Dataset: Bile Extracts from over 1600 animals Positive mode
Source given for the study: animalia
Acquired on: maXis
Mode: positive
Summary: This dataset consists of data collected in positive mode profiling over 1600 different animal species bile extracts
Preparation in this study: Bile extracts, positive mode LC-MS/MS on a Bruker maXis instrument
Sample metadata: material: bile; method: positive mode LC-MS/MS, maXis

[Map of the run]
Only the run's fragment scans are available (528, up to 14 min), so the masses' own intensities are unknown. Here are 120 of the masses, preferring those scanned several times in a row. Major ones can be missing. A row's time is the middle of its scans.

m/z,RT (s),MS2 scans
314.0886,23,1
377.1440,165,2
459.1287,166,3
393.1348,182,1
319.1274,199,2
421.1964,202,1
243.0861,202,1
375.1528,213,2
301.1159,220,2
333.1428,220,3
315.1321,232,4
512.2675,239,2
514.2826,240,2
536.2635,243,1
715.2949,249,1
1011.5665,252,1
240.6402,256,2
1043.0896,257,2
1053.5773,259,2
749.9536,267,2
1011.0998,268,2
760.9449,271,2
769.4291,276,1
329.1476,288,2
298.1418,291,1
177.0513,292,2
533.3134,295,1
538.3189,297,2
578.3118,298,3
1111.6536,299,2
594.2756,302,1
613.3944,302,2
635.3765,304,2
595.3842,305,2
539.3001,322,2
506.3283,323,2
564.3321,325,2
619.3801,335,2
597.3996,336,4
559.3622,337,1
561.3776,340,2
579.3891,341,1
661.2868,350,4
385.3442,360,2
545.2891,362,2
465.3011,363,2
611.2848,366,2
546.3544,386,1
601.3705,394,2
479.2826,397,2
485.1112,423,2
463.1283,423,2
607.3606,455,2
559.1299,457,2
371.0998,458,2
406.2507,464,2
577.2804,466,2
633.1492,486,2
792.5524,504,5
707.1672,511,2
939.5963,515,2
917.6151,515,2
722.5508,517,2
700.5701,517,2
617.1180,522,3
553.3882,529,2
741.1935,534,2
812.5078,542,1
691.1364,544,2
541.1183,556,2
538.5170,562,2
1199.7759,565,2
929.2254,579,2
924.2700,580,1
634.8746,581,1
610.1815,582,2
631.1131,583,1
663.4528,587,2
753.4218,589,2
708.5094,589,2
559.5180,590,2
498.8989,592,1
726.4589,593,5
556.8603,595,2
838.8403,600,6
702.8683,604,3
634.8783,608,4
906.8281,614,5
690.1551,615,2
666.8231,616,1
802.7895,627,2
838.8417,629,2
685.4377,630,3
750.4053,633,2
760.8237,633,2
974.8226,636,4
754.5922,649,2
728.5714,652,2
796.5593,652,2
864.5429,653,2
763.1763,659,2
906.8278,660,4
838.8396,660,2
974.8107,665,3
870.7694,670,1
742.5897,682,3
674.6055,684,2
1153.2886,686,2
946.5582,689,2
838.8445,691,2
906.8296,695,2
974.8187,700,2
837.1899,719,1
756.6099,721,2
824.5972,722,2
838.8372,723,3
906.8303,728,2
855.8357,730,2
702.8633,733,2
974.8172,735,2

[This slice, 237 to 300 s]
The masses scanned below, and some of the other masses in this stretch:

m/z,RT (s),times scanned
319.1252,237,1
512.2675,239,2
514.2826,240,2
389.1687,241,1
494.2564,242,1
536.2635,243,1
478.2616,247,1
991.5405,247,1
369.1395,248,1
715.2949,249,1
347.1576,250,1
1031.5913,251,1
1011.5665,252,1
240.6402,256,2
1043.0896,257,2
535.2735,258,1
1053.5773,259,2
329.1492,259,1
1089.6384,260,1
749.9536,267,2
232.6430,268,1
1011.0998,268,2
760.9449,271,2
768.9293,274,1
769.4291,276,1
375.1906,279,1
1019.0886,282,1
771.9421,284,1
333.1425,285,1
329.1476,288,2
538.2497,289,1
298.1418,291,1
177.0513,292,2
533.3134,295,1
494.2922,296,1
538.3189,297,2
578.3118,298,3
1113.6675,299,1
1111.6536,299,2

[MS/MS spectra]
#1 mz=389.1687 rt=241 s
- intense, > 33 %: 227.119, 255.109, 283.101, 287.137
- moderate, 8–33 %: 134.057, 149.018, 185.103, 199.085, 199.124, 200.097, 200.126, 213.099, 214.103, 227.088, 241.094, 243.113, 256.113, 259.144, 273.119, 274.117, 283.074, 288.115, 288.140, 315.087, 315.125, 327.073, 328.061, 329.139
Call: Likely formula C20H24N2O6 ([M+H]+, ion C20H25N2O6+). A better scan would help confirm this.
Peaks:
- m/z 149.018 C3H5N2O5+
- m/z 199.085 C12H11N2O+
- m/z 199.124 C13H15N2+
- m/z 227.119 C14H15N2O+
- m/z 243.113 C14H15N2O2+
- m/z 259.144 C15H19N2O2+
- m/z 287.137 C16H19N2O3+
- m/z 315.087 C17H15O6+
- m/z 315.125 C18H19O5+
- m/z 329.139 C19H21O5+

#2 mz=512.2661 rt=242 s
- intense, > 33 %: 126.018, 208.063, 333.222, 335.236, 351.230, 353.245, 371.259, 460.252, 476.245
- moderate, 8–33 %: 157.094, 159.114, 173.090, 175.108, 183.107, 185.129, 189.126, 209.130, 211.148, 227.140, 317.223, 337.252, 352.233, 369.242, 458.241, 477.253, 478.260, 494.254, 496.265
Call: Tentative composition C26H42NO7S+. Class: Steroids and steroid derivatives.
Peaks:
- m/z 126.018 C5H4NO3+
- m/z 189.126 C13H17O+
- m/z 208.063 C7H14NO4S+
- m/z 211.148 C16H19+
- m/z 317.223 C24H29+
- m/z 335.236 C24H31O+
- m/z 351.230 C24H31O2+
- m/z 353.245 C24H33O2+
- m/z 476.245 C26H38NO5S+
- m/z 494.254 C26H40NO6S+

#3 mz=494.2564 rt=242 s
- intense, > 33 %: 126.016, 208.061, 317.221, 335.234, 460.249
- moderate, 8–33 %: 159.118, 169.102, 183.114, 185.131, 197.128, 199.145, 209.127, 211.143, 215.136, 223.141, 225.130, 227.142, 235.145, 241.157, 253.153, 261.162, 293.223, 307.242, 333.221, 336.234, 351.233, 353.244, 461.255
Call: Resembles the [M+H-H2O]+ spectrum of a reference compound (CC(CCC(=O)NCCS(=O)(=O)O)C1CCC2C3C(O)CC4CC(=O)CCC4(C)C3CC(O)C12C, m/z 496.2727); the precursor differs by -H2. That gives C26H40NO6S+. The scaffold is a hypothesis.
Peaks:
- m/z 159.118 C12H15+
- m/z 169.102 C13H13+
- m/z 185.131 C14H17+
- m/z 225.130 C13H21OS+
- m/z 227.142 C16H19O+
- m/z 241.157 C17H21O+
- m/z 261.162 C20H21+
- m/z 335.234 C24H31O+
- m/z 353.244 C24H33O2+

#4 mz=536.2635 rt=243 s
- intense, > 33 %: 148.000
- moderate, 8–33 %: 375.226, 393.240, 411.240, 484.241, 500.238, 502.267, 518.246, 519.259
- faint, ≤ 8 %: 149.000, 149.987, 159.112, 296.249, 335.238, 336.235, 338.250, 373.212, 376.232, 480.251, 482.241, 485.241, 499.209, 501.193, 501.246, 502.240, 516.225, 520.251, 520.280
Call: Likely formula C26H43NO7S ([M+Na]+, ion C26H43NNaO7S+). Class: Steroids and steroid derivatives.
Peaks:
- m/z 148.000 C5H3NNaO3+
Structure candidates for C26H43NO7S [M+Na]+, most likely first:
- CC(CCC(=O)NCCS(=O)(=O)O)C1CCC2C3C(O)CC4CC(O)CCC4(C)C3CC(=O)C12C (0.22)
- CC(CCC(=O)NCCS(=O)(=O)O)C1CCC23C4C(CC(O)C12C)C1(C)CCC(O)CC1CC43O (0.04)
- other (0.74)

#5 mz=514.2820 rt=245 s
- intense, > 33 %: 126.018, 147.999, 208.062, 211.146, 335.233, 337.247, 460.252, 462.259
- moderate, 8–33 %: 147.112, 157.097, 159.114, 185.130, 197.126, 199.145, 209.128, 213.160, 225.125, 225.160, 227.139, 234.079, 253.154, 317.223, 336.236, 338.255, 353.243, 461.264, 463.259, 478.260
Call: Comes out with scan 4, and together they fit one molecule, C26H43NO7S, as [M+Na]+ there and [M+H]+ here. So this ion is probably C26H44NO7S+.
Peaks:
- m/z 126.018 C5H4NO3+
- m/z 208.062 C7H14NO4S+
- m/z 211.146 C16H19+
- m/z 234.079 C9H16NO4S+
- m/z 317.223 C24H29+
- m/z 335.233 C24H31O+
- m/z 338.255 C16H36NO6+
- m/z 460.252 C26H38NO4S+
- m/z 478.260 C26H40NO5S+
Structure candidates for C26H43NO7S [M+H]+, most likely first:
- 7-oxo-taurodeoxycholate, CC(CCC(=O)NCCS(=O)(=O)O)C1CCC2C3C(=O)CC4CC(O)CCC4(C)C3CC(O)C12C (0.49)
- CC(CCC(=O)NCCS(=O)(=O)O)C1CCC23C4C(CC(O)C12C)C1(C)CCC(O)CC1CC43O (0.03)
- other (0.48)

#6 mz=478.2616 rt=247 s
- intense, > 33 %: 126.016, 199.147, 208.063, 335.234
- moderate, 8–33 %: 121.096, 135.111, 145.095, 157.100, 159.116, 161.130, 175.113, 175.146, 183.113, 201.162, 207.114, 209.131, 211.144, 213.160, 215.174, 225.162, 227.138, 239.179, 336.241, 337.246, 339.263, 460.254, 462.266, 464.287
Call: Tentative composition C26H40NO5S+.

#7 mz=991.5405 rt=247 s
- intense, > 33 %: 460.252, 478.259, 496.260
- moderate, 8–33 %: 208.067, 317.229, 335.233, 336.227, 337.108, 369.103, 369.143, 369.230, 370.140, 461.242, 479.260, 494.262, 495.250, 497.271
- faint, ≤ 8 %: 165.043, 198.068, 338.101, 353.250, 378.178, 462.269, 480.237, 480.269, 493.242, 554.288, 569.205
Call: Ion formula C52H83N2O12S2+; adduct and structure open. Class: Steroids and steroid derivatives. Another ion of the same compound would help confirm this.

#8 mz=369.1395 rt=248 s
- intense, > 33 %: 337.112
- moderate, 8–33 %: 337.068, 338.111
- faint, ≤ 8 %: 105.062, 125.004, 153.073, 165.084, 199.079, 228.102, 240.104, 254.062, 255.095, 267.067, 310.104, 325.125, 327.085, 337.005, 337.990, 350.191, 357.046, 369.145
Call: Likely formula C18H22N2O5 ([M+Na]+, ion C18H22N2NaO5+). Another ion of the same compound would help confirm this.
Peaks:
- m/z 310.104 C16H17NNaO4+
- m/z 337.112 C17H18N2NaO4+
- m/z 369.145 C18H22N2NaO5+ precursor

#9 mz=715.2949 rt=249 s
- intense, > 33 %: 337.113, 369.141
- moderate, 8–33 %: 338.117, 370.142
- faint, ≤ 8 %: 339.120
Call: Elutes with scan 8, and the two masses fit one molecule, C18H22N2O5, as [M+Na]+ there and [2M+Na]+ here. From this scan alone: Candidate ion formulas, none certain: C37H47O14+, score 0.22.

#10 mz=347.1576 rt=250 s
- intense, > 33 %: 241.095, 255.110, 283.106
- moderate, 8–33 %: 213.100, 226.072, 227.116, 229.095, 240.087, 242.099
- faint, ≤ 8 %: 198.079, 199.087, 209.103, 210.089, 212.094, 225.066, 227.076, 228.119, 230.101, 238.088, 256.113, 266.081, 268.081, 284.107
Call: Comes out with scan 8, and together they fit one molecule, C18H22N2O5, as [M+Na]+ there and [M+H]+ here. The ion is then C18H23N2O5+.
Peaks:
- m/z 210.089 C14H12NO+
- m/z 226.072 C10H12NO5+
- m/z 227.116 C14H15N2O+
- m/z 240.087 C11H14NO5+
- m/z 255.110 C15H15N2O2+
- m/z 283.106 C16H15N2O3+

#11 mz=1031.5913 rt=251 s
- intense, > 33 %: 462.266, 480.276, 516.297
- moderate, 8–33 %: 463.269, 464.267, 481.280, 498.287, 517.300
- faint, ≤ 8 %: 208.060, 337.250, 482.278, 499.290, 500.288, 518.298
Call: Ion formula C52H91N2O14S2+; adduct and structure open. Class: Steroids and steroid derivatives.

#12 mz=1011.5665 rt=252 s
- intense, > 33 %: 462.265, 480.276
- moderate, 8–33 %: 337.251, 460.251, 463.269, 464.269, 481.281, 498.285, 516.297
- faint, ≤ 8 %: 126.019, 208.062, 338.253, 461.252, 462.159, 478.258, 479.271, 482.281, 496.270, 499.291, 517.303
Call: Tentative composition C54H84NaO16+. Another ion of the same compound would help confirm this.

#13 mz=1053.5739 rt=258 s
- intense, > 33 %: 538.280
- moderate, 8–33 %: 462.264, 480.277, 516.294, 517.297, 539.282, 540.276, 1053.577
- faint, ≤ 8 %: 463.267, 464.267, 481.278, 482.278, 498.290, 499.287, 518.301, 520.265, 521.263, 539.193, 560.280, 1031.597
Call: Tentative composition C52H90N2NaO14S2+. Some main peaks are unassigned, so the spectrum may be mixed.

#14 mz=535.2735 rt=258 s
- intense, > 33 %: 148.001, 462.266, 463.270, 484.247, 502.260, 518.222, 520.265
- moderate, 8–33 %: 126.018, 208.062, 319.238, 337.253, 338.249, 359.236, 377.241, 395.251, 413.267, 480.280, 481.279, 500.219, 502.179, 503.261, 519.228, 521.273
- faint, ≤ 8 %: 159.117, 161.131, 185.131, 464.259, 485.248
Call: Tentative composition C27H44NaO7S+. Another ion of the same compound would help confirm this.
Peaks:
- m/z 159.117 C12H15+

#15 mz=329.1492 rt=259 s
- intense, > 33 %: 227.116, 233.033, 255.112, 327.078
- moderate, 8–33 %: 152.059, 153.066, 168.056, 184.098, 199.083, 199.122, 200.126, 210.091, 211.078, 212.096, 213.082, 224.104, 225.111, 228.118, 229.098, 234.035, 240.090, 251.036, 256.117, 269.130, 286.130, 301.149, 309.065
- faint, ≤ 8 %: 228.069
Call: Tentative composition C18H21N2O4+.
Peaks:
- m/z 153.066 C7H9N2O2+
- m/z 199.122 C13H15N2+
- m/z 210.091 C14H12NO+
- m/z 225.111 C12H17O4+
- m/z 227.116 C14H15N2O+
- m/z 229.098 C13H13N2O2+
- m/z 255.112 C15H15N2O2+
- m/z 269.130 C16H17N2O2+

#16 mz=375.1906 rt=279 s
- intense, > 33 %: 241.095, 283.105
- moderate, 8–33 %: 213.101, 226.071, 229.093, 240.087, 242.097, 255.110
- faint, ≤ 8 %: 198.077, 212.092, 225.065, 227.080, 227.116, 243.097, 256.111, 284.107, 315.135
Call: Likely formula C20H26N2O5 ([M+H]+, ion C20H27N2O5+).
Peaks:
- m/z 213.101 C13H13N2O+
- m/z 226.071 C10H12NO5+
- m/z 227.080 C13H11N2O2+
- m/z 227.116 C14H15N2O+
- m/z 240.087 C11H14NO5+
- m/z 241.095 C14H13N2O2+

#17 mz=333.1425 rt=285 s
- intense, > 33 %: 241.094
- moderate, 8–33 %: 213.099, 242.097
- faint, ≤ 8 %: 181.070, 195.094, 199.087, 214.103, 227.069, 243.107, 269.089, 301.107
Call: Likely formula C17H20N2O5 ([M+H]+, ion C17H21N2O5+).
Peaks:
- m/z 199.087 C12H11N2O+
- m/z 269.089 C15H13N2O3+
Structure candidates for C17H20N2O5 [M+H]+, most likely first:
- COC(=O)C=C(Nc1cccc(N2CCCC2=O)c1C)C(=O)OC (0.06)
- COC(=O)C=C(Nc1ccc(C)c(N2CCCC2=O)c1)C(=O)OC (0.05)
- COC(=O)C1=C(C(C)=O)N2N=CC3=C(CCCC3)C2C1C(=O)OC (0.04)
- COC(=O)C=C(Nc1cc(N2CCCC2=O)ccc1C)C(=O)OC (0.04)
- other (0.81)

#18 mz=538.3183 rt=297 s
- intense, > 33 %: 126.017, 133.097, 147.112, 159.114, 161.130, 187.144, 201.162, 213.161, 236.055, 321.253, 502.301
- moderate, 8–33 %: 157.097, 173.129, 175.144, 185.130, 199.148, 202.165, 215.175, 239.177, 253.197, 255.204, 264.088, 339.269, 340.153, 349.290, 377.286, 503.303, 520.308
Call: Ion formula C29H48NO6S+; adduct and structure open.
Peaks:
- m/z 199.148 C15H19+
- m/z 201.162 C15H21+
- m/z 236.055 C11H10NO5+
- m/z 239.177 C18H23+
- m/z 502.301 C29H44NO4S+
- m/z 520.308 C29H46NO5S+

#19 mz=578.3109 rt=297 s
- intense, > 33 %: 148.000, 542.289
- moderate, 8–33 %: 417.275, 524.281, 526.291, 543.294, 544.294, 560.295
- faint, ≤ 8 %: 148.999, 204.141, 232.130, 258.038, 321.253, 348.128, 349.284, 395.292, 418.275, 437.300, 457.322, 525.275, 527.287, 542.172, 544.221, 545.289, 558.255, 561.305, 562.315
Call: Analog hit: Taurodeoxycholic acid | CC(CCC(=O)NCCS(=O)(=O)O)C1CCC2C3CCC4CC(O)CCC4(C)C3CC(O)C12C | [M+Na]+ | delta +56.0262 | +C3H4O. Likely C29H49NO7S, observed as [M+Na]+. Treat the relationship as a lead only.
Peaks:
- m/z 148.000 C5H3NNaO3+

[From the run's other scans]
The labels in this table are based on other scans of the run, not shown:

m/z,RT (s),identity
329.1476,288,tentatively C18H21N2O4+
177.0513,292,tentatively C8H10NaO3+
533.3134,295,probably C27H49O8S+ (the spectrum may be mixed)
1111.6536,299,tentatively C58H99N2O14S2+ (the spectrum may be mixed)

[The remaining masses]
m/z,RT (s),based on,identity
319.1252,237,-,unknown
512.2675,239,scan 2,tentatively C26H42NO7S+
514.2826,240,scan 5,probably C26H43NO7S [M+H]+
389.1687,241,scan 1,probably C20H24N2O6 [M+H]+
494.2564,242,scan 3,C26H40NO6S+
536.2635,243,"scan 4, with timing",probably [M+Na]+ of the molecule that gives 514.2826 (C26H43NO7S)
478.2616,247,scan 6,tentatively C26H40NO5S+
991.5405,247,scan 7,probably C52H83N2O12S2+
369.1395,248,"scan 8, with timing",probably [M+Na]+ of the molecule that gives 347.1576 (C18H22N2O5)
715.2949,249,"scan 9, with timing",probably [2M+Na]+ of the molecule that gives 347.1576 (C18H22N2O5)
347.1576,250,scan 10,probably C18H22N2O5 [M+H]+
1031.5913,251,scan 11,C52H91N2O14S2+
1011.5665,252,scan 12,tentatively C54H84NaO16+
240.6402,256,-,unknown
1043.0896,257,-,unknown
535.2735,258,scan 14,tentatively C27H44NaO7S+
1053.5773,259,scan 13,tentatively C52H90N2NaO14S2+ (the spectrum may be mixed)
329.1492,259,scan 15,tentatively C18H21N2O4+
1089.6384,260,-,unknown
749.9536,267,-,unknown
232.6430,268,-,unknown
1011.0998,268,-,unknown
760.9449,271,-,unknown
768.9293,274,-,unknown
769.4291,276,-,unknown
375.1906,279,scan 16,probably C20H26N2O5 [M+H]+
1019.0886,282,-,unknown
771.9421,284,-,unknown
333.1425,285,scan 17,probably C17H20N2O5 [M+H]+
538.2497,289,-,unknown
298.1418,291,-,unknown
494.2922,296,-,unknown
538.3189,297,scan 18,C29H48NO6S+
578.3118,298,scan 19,probably C29H49NO7S [M+Na]+
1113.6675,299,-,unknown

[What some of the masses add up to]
- At 240 s, 2 masses probably come from one molecule, C26H43NO7S: 514.2826 [M+H]+ and 536.2635 [M+Na]+.
- At 250 s, 3 masses probably come from one molecule, C18H22N2O5: 347.1576 [M+H]+, 369.1395 [M+Na]+ and 715.2949 [2M+Na]+.